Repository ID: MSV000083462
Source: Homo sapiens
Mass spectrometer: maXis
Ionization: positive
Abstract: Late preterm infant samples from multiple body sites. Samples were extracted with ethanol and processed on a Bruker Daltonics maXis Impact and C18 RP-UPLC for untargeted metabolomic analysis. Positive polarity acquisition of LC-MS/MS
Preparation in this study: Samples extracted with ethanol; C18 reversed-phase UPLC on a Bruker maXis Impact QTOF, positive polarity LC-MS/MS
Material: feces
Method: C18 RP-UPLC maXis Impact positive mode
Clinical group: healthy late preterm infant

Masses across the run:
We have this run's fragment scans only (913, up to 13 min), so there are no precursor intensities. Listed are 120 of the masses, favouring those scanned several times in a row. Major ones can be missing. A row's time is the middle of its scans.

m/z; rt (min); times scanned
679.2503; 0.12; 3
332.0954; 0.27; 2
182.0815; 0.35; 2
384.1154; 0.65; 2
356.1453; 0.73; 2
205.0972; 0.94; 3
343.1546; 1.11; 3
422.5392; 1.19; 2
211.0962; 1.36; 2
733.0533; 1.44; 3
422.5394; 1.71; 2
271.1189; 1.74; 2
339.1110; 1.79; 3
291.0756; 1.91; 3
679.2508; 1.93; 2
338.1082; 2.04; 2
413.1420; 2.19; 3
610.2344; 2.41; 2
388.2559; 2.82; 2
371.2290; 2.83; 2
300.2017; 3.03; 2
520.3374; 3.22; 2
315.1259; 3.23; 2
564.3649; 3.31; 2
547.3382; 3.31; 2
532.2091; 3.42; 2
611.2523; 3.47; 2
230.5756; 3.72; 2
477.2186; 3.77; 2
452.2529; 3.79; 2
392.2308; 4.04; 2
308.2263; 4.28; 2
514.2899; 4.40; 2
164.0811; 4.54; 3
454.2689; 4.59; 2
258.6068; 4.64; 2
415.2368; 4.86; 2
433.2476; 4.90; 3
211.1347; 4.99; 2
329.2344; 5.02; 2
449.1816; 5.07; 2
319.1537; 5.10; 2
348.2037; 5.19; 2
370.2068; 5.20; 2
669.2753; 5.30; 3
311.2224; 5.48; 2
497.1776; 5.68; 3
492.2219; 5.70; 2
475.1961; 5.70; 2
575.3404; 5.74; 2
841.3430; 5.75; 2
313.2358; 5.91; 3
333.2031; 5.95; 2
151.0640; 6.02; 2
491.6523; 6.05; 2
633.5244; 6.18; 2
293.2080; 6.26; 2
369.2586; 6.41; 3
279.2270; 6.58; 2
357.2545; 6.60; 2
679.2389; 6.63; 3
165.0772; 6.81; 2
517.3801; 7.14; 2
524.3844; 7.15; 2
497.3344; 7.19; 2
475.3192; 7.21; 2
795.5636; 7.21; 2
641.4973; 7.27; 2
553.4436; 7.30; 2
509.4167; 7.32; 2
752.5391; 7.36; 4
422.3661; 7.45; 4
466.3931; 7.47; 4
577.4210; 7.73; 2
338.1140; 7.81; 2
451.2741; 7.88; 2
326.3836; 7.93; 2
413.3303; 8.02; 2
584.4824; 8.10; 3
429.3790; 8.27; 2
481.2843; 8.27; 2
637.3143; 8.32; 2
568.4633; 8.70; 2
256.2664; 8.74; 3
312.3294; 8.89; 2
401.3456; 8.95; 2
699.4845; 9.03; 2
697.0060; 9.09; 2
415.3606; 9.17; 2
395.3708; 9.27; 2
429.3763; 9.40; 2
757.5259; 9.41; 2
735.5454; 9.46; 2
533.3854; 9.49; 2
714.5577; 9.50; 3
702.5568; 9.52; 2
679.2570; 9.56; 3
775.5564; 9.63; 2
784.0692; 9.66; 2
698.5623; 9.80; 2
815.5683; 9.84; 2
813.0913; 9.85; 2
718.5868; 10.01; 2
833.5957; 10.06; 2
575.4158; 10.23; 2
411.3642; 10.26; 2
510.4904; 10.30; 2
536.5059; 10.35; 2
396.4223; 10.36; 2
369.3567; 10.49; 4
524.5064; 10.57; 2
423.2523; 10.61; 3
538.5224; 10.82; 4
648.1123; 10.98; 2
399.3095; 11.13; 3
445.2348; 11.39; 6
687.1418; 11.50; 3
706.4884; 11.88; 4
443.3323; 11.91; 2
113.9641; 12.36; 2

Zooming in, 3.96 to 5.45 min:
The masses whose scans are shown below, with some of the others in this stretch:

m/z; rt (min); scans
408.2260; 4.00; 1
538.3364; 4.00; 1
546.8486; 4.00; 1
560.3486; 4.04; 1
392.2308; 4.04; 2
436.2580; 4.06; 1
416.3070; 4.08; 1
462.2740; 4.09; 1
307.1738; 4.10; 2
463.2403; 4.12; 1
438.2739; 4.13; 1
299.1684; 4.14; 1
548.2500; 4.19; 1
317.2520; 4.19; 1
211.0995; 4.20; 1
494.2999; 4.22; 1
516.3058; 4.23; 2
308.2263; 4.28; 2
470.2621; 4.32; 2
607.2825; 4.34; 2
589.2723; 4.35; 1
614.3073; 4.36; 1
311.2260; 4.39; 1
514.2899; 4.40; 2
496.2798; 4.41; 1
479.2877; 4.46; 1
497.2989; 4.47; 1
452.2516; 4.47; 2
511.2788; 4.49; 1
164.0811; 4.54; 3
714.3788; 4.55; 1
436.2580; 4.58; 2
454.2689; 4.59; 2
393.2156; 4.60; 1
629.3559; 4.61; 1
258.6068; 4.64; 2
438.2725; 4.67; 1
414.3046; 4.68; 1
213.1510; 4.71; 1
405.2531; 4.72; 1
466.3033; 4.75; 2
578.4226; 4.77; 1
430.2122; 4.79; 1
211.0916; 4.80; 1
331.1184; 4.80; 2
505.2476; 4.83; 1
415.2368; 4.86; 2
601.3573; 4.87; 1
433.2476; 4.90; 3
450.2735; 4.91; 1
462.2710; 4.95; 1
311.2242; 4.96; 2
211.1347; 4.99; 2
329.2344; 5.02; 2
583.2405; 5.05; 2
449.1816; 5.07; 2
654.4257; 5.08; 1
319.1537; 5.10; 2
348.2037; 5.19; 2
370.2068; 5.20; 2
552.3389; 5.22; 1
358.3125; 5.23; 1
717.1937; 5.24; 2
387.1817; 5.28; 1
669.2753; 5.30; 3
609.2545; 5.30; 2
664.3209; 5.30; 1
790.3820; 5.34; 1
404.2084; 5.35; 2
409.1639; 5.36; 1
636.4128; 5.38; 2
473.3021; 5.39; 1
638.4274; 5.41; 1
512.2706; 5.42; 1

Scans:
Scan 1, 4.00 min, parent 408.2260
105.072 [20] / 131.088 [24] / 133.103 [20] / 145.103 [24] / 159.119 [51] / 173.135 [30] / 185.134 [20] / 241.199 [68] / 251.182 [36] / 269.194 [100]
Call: Tentative composition C22H34NO4S+. Confidence 0.78.
Annotated peaks: m/z 185.134 C14H17+ | m/z 173.135 C13H17+ | m/z 145.103 C11H13+ | m/z 133.103 C10H13+ | m/z 105.072 C8H9+

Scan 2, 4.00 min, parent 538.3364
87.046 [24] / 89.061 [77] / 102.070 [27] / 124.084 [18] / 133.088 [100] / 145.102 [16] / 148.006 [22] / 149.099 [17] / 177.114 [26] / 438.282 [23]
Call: Low-mass fragments fit 89.061 C4H9O2+, 87.046 C4H7O2+. Often a marker: 89.061 (polyethylene glycol unit); isomers are possible.

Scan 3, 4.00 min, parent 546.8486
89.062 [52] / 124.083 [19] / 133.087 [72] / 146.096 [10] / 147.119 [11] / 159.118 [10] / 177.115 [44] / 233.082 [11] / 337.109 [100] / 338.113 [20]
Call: Low-mass fragments fit 89.062 C4H9O2+. Often a marker: 89.062 (polyethylene glycol unit); isomers are possible.

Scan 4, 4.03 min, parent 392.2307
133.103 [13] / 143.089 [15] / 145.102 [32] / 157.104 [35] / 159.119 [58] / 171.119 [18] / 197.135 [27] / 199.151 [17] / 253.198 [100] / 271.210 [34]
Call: Tentative composition C22H34NO3S+. Confidence 0.69.
Annotated peaks: m/z 157.104 C9H17S+ | m/z 145.102 C11H13+ | m/z 143.089 C8H15S+ | m/z 133.103 C10H13+

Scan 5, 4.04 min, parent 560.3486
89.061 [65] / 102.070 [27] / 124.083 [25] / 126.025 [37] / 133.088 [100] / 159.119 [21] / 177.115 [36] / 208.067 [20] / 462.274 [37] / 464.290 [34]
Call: Low-mass fragments fit 89.061 C4H9O2+. Often a marker: 89.061 (polyethylene glycol unit); isomers are possible.

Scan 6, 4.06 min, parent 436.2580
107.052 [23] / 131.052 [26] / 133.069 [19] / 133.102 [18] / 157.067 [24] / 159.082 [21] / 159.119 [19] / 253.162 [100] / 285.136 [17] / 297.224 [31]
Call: Tentative composition C24H38NO4S+. This scan alone may not settle the call. Confidence 0.69.
Possible structures for C24H37NO4S [M+H]+ (probability): 34% CC(=O)C1C(SCC(N)C(=O)O)CC2C3CC=C4CC(O)CCC4(C)C3CCC21C | 66% something else
Annotated peaks: m/z 159.119 C12H15+ | m/z 159.082 C11H11O+ | m/z 157.067 C11H9O+ | m/z 133.102 C10H13+ | m/z 133.069 C6H13OS+ | m/z 107.052 C4H11OS+

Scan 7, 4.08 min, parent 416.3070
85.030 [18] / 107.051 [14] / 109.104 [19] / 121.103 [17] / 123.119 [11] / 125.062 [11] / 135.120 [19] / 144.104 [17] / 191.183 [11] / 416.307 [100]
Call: C22H42NO6+; most likely C22H41NO6 as [M+H]+. No structure assigned. Confidence 0.78.
Annotated peaks: m/z 416.307 precursor | m/z 144.104 C7H14NO2+ | m/z 125.062 C7H9O2+ | m/z 123.119 C9H15+ | m/z 121.103 C9H13+ | m/z 107.051 C7H7O+ | m/z 85.030 C4H5O2+

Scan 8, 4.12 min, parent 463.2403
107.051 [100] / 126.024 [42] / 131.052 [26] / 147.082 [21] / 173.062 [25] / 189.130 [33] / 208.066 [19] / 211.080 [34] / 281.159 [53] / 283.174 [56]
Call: [M+H]+ of C25H34O8; probably OCC1OC(OC(CCCCc2ccc(O)cc2)CCc2ccc(O)cc2)C(O)C(O)C1O or a near isomer. This scan alone may not settle the call. Confidence 0.72.
Annotated peaks: m/z 283.174 C12H27O7+ | m/z 281.159 C12H25O7+ | m/z 189.130 C13H17O+ | m/z 173.062 C11H9O2+ | m/z 147.082 C10H11O+ | m/z 107.051 C7H7O+

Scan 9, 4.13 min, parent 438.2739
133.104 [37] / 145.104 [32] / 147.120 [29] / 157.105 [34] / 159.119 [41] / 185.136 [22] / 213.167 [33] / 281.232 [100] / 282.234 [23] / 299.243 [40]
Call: Tentative composition C24H40NO4S+. This scan alone may not settle the call. Confidence 0.77.
Annotated peaks: m/z 299.243 C18H35OS+ | m/z 281.232 C18H33S+ | m/z 185.136 C11H21S+ | m/z 159.119 C12H15+ | m/z 157.105 C9H17S+ | m/z 147.120 C8H19S+ | m/z 145.104 C8H17S+ | m/z 133.104 C7H17S+

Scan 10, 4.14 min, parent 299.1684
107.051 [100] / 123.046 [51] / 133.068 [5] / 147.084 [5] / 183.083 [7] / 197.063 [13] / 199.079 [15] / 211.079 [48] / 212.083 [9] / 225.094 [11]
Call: Tentative composition C19H23O3+. Confidence 0.52.
Possible structures for C19H22O3 [M+H]+ (probability): 19% Acerogenin B, Oc1ccc2cc1Oc1ccc(cc1)CCCCC(O)CC2 | 6% acerogenin A, Oc1ccc2cc1Oc1ccc(cc1)CCC(O)CCCC2 | 75% something else
Annotated peaks: m/z 225.094 C15H13O2+ | m/z 211.079 C14H11O2+ | m/z 183.083 C13H11O+ | m/z 123.046 C7H7O2+ | m/z 107.051 C7H7O+

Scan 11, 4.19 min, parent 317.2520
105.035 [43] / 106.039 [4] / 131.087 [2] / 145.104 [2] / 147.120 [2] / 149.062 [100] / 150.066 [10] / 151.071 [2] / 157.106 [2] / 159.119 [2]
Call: Tentative composition C21H33O2+. This ion alone may not settle the call. Some main peaks are unassigned, so the spectrum may be mixed.

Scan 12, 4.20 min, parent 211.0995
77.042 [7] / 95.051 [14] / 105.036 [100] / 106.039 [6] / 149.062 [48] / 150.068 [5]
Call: Tentative composition C11H15O4+. This scan alone may not settle the call. Some main peaks are unassigned, so the spectrum may be mixed.

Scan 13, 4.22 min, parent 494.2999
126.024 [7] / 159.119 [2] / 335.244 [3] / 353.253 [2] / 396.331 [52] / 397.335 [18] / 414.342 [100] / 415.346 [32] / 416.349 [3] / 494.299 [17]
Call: C27H44NO5S+; most likely C27H43NO5S as [M+H]+. No structure assigned. Confidence 0.80.
Annotated peaks: m/z 494.299 precursor | m/z 414.342 C27H44NO2+ | m/z 396.331 C27H42NO+ | m/z 126.024 C2H8NO3S+

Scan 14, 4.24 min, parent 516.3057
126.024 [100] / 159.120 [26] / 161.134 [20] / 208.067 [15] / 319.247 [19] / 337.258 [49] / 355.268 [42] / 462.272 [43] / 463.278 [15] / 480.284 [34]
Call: [M+H]+ of C26H45NO7S, probably taurohyocholic acid, CC(CCC(=O)NCCS(=O)(=O)O)C1CCC2C3C(O)C(O)C4CC(O)CCC4(C)C3CCC12C. Confidence 0.74. Class: Steroids and steroid derivatives.
Possible structures for C26H45NO7S [M+H]+ (probability): 74% taurohyocholic acid, CC(CCC(=O)NCCS(=O)(=O)O)C1CCC2C3C(O)C(O)C4CC(O)CCC4(C)C3CCC12C | 26% something else
Annotated peaks: m/z 480.284 C26H42NO5S+ | m/z 462.272 C26H40NO4S+ | m/z 208.067 C7H14NO4S+ (*C(C)CCC(=O)NCCS(=O)(=O)O) | m/z 161.134 C12H17+ | m/z 126.024 C2H8NO3S+

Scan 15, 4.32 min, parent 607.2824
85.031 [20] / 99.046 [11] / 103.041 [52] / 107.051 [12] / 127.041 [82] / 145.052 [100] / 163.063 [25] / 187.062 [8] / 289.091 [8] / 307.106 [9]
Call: C31H43O12+; most likely C31H42O12 as [M+H]+. No structure assigned. This scan alone may not settle the call. Confidence 0.84.
Possible structures for C31H42O12 [M+H]+ (probability): 11% CC(O)(CC(=O)O)CC(=O)OCC1OC(OC(CCCCc2ccc(O)cc2)CCc2ccc(O)cc2)C(O)C(O)C1O (in silico) | 89% something else
Annotated peaks: m/z 307.106 C12H19O9+ | m/z 289.091 C12H17O8+ | m/z 187.062 C8H11O5+ | m/z 145.052 C6H9O4+ | m/z 127.041 C6H7O3+ | m/z 107.051 C7H7O+ | m/z 99.046 C5H7O2+ | m/z 85.031 C4H5O2+

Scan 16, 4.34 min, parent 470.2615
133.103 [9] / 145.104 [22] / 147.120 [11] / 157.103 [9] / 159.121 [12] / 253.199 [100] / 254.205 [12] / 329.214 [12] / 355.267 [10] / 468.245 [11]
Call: Tentative formulas, best first: C24H40NO6S+ 0.11.

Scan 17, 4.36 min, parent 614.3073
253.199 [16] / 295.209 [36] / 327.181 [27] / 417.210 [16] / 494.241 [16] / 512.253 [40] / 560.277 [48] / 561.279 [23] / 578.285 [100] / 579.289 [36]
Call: Neutral losses: 2 H2O to 578.285, 3 H2O to 560.277. Tentative formulas, best first: C27H52NO10S2+ 0.11.

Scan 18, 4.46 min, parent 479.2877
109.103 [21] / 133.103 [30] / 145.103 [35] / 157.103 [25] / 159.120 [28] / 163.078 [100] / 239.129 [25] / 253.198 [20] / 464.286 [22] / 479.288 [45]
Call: Low-mass fragments fit 109.103 C8H13+.

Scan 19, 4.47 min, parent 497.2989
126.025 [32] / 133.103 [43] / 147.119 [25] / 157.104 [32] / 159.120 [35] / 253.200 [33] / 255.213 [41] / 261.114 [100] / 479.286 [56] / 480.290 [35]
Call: The ion is C27H45O6S+. This scan alone may not settle the call. Confidence 0.92.
Annotated peaks: m/z 479.286 C27H43O5S+ | m/z 253.200 C16H29S+ | m/z 157.104 C9H17S+

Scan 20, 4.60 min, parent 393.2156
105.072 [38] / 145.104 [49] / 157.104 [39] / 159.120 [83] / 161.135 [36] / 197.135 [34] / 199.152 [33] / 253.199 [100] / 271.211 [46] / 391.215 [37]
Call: Tentative formulas, best first: C22H28F3N2O+ 0.88. Top candidate: [M+H]+ of C22H27F3N2O. Under C22H28F3N2O+: assigned product ions: 199.152 C12H20FO+, 159.120 C9H16FO+.

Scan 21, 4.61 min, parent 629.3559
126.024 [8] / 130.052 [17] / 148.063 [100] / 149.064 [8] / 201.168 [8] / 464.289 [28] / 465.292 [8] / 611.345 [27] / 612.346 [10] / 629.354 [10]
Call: Neutral losses: H2O to 611.345.

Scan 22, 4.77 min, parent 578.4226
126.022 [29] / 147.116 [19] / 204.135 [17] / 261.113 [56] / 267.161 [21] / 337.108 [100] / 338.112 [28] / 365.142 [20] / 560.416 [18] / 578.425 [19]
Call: C32H56N3O6+; most likely C32H55N3O6 as [M+H]+. No structure assigned. This scan alone may not settle the call. Confidence 0.76.
Possible structures for C32H55N3O6 [M+H]+ (probability): 15% CC(CCC(=O)NCC(=O)NC(CCCCN)C(=O)O)C1CCC2C3CCC4CC(O)CCC4(C)C3CC(O)C12C | 5% CC(CCC(=O)NCC(=O)NC(CCCCN)C(=O)O)C1CCC2C3CC(O)C4CC(O)CCC4(C)C3CCC12C (in silico) | 4% CC(CCC(=O)NCC(=O)NC(CCCCN)C(=O)O)C1CCC2C3C(O)CC4CC(O)CCC4(C)C3CCC12C (in silico) | 76% something else
Annotated peaks: m/z 578.425 precursor | m/z 267.161 C15H23O4+ | m/z 204.135 C8H18N3O3+ | m/z 147.116 C11H15+

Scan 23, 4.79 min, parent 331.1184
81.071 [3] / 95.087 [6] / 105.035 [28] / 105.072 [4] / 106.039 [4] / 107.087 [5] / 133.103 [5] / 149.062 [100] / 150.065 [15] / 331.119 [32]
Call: C18H19O6+; most likely C18H18O6 as [M+H]+. No structure assigned. Confidence 0.91.
Possible structures for C18H18O6 [M+H]+ (probability): 11% O=C(OCCOOCCOC(=O)c1ccccc1)c1ccccc1 (in silico) | 4% O=C(OCCOCCOC(=O)c1ccccc1O)c1ccccc1 (in silico) | 85% something else
Annotated peaks: m/z 331.119 precursor | m/z 149.062 C9H9O2+ | m/z 133.103 C10H13+ | m/z 107.087 C8H11+ | m/z 105.072 C8H9+ | m/z 105.035 C7H5O+ | m/z 95.087 C7H11+

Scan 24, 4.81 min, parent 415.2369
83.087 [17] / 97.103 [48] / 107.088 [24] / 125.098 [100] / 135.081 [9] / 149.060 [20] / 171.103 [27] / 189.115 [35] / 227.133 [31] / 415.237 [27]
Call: The ion is C21H35O8+. Confidence 0.94.
Annotated peaks: m/z 415.237 precursor | m/z 189.115 C9H17O4+ | m/z 171.103 C9H15O3+ | m/z 149.060 C9H9O2+ | m/z 135.081 C9H11O+ | m/z 125.098 C8H13O+ | m/z 107.088 C8H11+ | m/z 97.103 C7H13+ | m/z 83.087 C6H11+

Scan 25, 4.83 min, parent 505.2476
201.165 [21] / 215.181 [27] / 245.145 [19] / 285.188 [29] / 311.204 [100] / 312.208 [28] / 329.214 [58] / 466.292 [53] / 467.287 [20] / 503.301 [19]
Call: Tentative composition C27H37O9+. Confidence 0.54.
Annotated peaks: m/z 329.214 C21H29O3+ | m/z 311.204 C21H27O2+ | m/z 285.188 C19H25O2+ | m/z 215.181 C16H23+ | m/z 201.165 C15H21+

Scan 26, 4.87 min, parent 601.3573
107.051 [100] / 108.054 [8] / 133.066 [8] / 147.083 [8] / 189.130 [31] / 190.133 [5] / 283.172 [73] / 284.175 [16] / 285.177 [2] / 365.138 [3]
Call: Tentative composition C38H49O6+. This scan alone may not settle the call. Confidence 0.71.
Annotated peaks: m/z 283.172 C19H23O2+ | m/z 189.130 C13H17O+ | m/z 147.083 C10H11O+ | m/z 133.066 C9H9O+ | m/z 107.051 C7H7O+

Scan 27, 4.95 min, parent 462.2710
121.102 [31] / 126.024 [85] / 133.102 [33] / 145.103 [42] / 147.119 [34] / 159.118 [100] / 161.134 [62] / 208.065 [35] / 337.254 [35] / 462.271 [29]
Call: Tentative composition C26H40NO4S+. Confidence 0.64.
Annotated peaks: m/z 462.271 precursor | m/z 208.065 C7H14NO4S+ | m/z 161.134 C12H17+ | m/z 159.118 C12H15+ | m/z 147.119 C11H15+ | m/z 145.103 C11H13+ | m/z 133.102 C10H13+ | m/z 126.024 C2H8NO3S+ | m/z 121.102 C9H13+

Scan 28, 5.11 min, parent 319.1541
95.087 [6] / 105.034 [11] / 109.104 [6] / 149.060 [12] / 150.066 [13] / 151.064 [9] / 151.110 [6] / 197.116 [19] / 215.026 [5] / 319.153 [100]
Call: C16H24NaO5+; most likely C16H24O5 as [M+Na]+. No structure assigned. Confidence 0.94. Class: Benzene and substituted derivatives.
Possible structures for C16H24O5 [M+Na]+ (probability): 13% 2-[2-(2-propoxyethoxy)ethoxy]ethyl benzoate, CCCOCCOCCOCCOC(=O)c1ccccc1 (in silico) | 8% 2-[2-(2-hydroxypropoxy)propoxy]propyl benzoate, CC(O)COC(C)COC(C)COC(=O)c1ccccc1 | 6% CC(CO)OCC(C)OCC(C)OC(=O)c1ccccc1 | 5% 2-[2-(2-propan-2-yloxyethoxy)ethoxy]ethyl benzoate, CC(C)OCCOCCOCCOC(=O)c1ccccc1 | 68% something else
Annotated peaks: m/z 319.153 precursor | m/z 151.110 C8H16NaO+ | m/z 105.034 C7H5O+ | m/z 95.087 C7H11+

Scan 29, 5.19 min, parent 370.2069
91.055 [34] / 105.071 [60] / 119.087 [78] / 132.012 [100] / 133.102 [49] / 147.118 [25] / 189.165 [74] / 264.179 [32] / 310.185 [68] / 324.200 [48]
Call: C19H32NO4S+; most likely C19H31NO4S as [M+H]+. No structure assigned. Confidence 0.91.
Annotated peaks: m/z 324.200 C18H30NO2S+ | m/z 310.185 C17H28NO2S+ | m/z 189.165 C14H21+ | m/z 147.118 C11H15+ | m/z 133.102 C10H13+ | m/z 132.012 C4H6NO2S+ | m/z 119.087 C9H11+ | m/z 105.071 C8H9+ | m/z 91.055 C7H7+

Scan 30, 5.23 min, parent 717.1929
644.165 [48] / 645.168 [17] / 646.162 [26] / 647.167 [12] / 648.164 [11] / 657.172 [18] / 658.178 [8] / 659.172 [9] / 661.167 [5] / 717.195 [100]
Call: Neutral losses: C2H4O2 to 657.172. Tentative formulas, best first: C36H33N2O14+ 0.12.

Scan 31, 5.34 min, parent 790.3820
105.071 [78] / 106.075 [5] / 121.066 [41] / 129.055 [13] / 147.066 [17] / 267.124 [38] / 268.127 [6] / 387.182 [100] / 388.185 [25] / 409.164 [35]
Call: C44H56NO12+; most likely C22H26O6 as [2M+NH4]+. No structure assigned. This ion alone may not settle the call. Confidence 0.81.
Annotated peaks: m/z 387.182 C22H27O6+ | m/z 267.124 C14H19O5+ | m/z 147.066 C6H11O4+ | m/z 129.055 C6H9O3+ | m/z 121.066 C8H9O+ | m/z 105.071 C8H9+

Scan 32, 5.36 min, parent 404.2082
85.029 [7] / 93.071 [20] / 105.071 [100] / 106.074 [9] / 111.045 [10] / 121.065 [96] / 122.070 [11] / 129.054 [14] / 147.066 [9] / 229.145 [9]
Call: Elutes with scan 31, and the two masses fit one molecule, C22H26O6, as [2M+NH4]+ there and [M+NH4]+ here. That would make the ion C22H30NO6+.
Possible structures for C22H26O6 [M+NH4]+ (probability): 47% Cc1ccc(C2OC3COC(c4ccc(C)cc4)OC3C(C(O)CO)O2)cc1 | 9% Cc1ccc(C2OCC(C(O)C(O)C3COC(c4ccc(C)cc4)O3)O2)cc1 | 4% Cc1ccccc1C1OC2COC(c3ccccc3C)OC2C(C(O)CO)O1 | 3% Cc1ccc(C2OCC(C3OC(c4ccc(C)cc4)OC3C(O)CO)O2)cc1 | 37% something else
Annotated peaks: m/z 229.145 C12H21O4+ | m/z 147.066 C6H11O4+ | m/z 129.054 C6H9O3+ | m/z 121.065 C8H9O+ | m/z 111.045 C6H7O2+ | m/z 105.071 C8H9+ | m/z 93.071 C7H9+ | m/z 85.029 C4H5O2+

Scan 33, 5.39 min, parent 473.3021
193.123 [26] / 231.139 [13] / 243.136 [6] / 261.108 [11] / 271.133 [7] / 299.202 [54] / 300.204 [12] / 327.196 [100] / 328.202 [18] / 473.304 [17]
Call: C27H41N2O5+; most likely C27H40N2O5 as [M+H]+. No structure assigned. Confidence 0.76.
Possible structures for C27H40N2O5 [M+H]+ (probability): 17% CCCCCc1cc(O)c2c(c1)OC(C)(C)C1CCC(C(=O)NC(CCCCN)C(=O)O)=CC21 (in silico) | 83% something else
Annotated peaks: m/z 473.304 precursor | m/z 299.202 C20H27O2+ | m/z 243.136 C11H19N2O4+ | m/z 231.139 C15H19O2+ | m/z 193.123 C12H17O2+

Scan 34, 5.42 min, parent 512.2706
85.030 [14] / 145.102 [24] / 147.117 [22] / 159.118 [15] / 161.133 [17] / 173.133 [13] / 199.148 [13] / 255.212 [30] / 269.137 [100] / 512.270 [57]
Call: Low-mass fragments fit 85.030 C4H5O2+. Tentative formulas, best first: C26H42NO7S+ 0.43.

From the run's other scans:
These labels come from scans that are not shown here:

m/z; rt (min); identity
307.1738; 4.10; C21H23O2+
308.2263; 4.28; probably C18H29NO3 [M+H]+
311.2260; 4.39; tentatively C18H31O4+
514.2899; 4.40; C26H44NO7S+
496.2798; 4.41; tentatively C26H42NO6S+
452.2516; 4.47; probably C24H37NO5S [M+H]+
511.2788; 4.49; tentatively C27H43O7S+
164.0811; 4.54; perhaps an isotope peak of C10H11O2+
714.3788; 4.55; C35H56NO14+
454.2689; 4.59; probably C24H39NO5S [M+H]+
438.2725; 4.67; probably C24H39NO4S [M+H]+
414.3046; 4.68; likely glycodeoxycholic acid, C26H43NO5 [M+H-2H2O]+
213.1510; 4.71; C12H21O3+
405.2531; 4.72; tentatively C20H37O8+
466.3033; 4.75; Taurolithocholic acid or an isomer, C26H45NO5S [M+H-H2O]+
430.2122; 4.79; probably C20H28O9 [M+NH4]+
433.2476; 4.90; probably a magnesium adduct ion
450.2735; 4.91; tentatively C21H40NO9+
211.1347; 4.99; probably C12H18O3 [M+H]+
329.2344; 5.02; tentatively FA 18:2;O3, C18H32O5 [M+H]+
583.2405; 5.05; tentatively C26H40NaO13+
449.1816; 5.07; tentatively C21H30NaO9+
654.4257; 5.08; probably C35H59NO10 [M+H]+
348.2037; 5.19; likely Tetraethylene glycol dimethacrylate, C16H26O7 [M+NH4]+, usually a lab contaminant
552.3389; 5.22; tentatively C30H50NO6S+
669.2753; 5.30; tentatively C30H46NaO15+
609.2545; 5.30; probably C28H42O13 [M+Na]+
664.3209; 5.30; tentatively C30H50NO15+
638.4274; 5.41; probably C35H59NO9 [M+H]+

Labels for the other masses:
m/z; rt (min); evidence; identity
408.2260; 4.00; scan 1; tentatively C22H34NO4S+
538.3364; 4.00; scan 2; unlabelled
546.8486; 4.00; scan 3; unlabelled
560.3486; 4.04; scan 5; unlabelled
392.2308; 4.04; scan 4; tentatively C22H34NO3S+
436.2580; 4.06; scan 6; tentatively C24H38NO4S+
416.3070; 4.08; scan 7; probably C22H41NO6 [M+H]+
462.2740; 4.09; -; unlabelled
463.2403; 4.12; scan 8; likely OCC1OC(OC(CCCCc2ccc(O)cc2)CCc2ccc(O)cc2)C(O)C(O)C1O or an isomer, C25H34O8 [M+H]+
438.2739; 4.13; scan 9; tentatively C24H40NO4S+
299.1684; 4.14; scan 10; tentatively C19H23O3+
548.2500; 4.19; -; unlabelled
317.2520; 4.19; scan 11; tentatively C21H33O2+ (the spectrum may be mixed)
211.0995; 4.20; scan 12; tentatively C11H15O4+ (the spectrum may be mixed)
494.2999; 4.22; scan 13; probably C27H43NO5S [M+H]+
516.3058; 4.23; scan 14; likely taurohyocholic acid, C26H45NO7S [M+H]+
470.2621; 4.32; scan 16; unlabelled
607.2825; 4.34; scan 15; probably C31H42O12 [M+H]+
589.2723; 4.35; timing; probably [M+H-H2O]+ of the molecule that gives 607.2825 (C31H42O12)
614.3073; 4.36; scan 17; unlabelled
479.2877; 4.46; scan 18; unlabelled
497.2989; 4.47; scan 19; probably C27H45O6S+
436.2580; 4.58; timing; probably [M+H-H2O]+ of the molecule that gives 454.2689 (C24H39NO5S)
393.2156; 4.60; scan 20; unlabelled
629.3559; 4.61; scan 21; unlabelled
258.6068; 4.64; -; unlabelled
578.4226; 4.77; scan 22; probably C32H55N3O6 [M+H]+
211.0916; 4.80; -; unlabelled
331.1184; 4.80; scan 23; probably C18H18O6 [M+H]+
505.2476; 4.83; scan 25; tentatively C27H37O9+
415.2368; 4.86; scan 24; C21H35O8+
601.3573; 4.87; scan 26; tentatively C38H49O6+
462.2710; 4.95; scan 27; tentatively C26H40NO4S+
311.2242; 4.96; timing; probably [M+H-H2O]+ of the molecule that gives 329.2344 (tentatively FA 18:2;O3)
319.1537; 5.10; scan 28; probably C16H24O5 [M+Na]+
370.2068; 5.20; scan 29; probably C19H31NO4S [M+H]+
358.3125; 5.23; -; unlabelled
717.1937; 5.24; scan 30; unlabelled
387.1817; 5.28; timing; probably [M+H]+ of the molecule that gives 404.2084 (C22H26O6)
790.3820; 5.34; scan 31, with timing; probably [2M+NH4]+ of the molecule that gives 404.2084 (C22H26O6)
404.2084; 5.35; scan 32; probably C22H26O6 [M+NH4]+
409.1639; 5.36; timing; probably [M+Na]+ of the molecule that gives 404.2084 (C22H26O6)
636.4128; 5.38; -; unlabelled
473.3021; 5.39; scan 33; probably C27H40N2O5 [M+H]+
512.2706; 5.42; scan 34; unlabelled

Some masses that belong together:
- At 4.34 min, 2 masses probably come from one molecule, C31H42O12: 607.2825 [M+H]+ and 589.2723 [M+H-H2O]+.
- At 4.59 min, 2 masses probably come from one molecule, C24H39NO5S: 454.2689 [M+H]+ and 436.2580 [M+H-H2O]+.
- At 5.02 min, 2 masses probably come from one molecule, tentatively FA 18:2;O3 (C18H32O5): 329.2344 [M+H]+ and 311.2242 [M+H-H2O]+.
- At 5.35 min, 4 masses probably come from one molecule, C22H26O6: 404.2084 [M+NH4]+, 387.1817 [M+H]+, 409.1639 [M+Na]+ and 790.3820 [2M+NH4]+.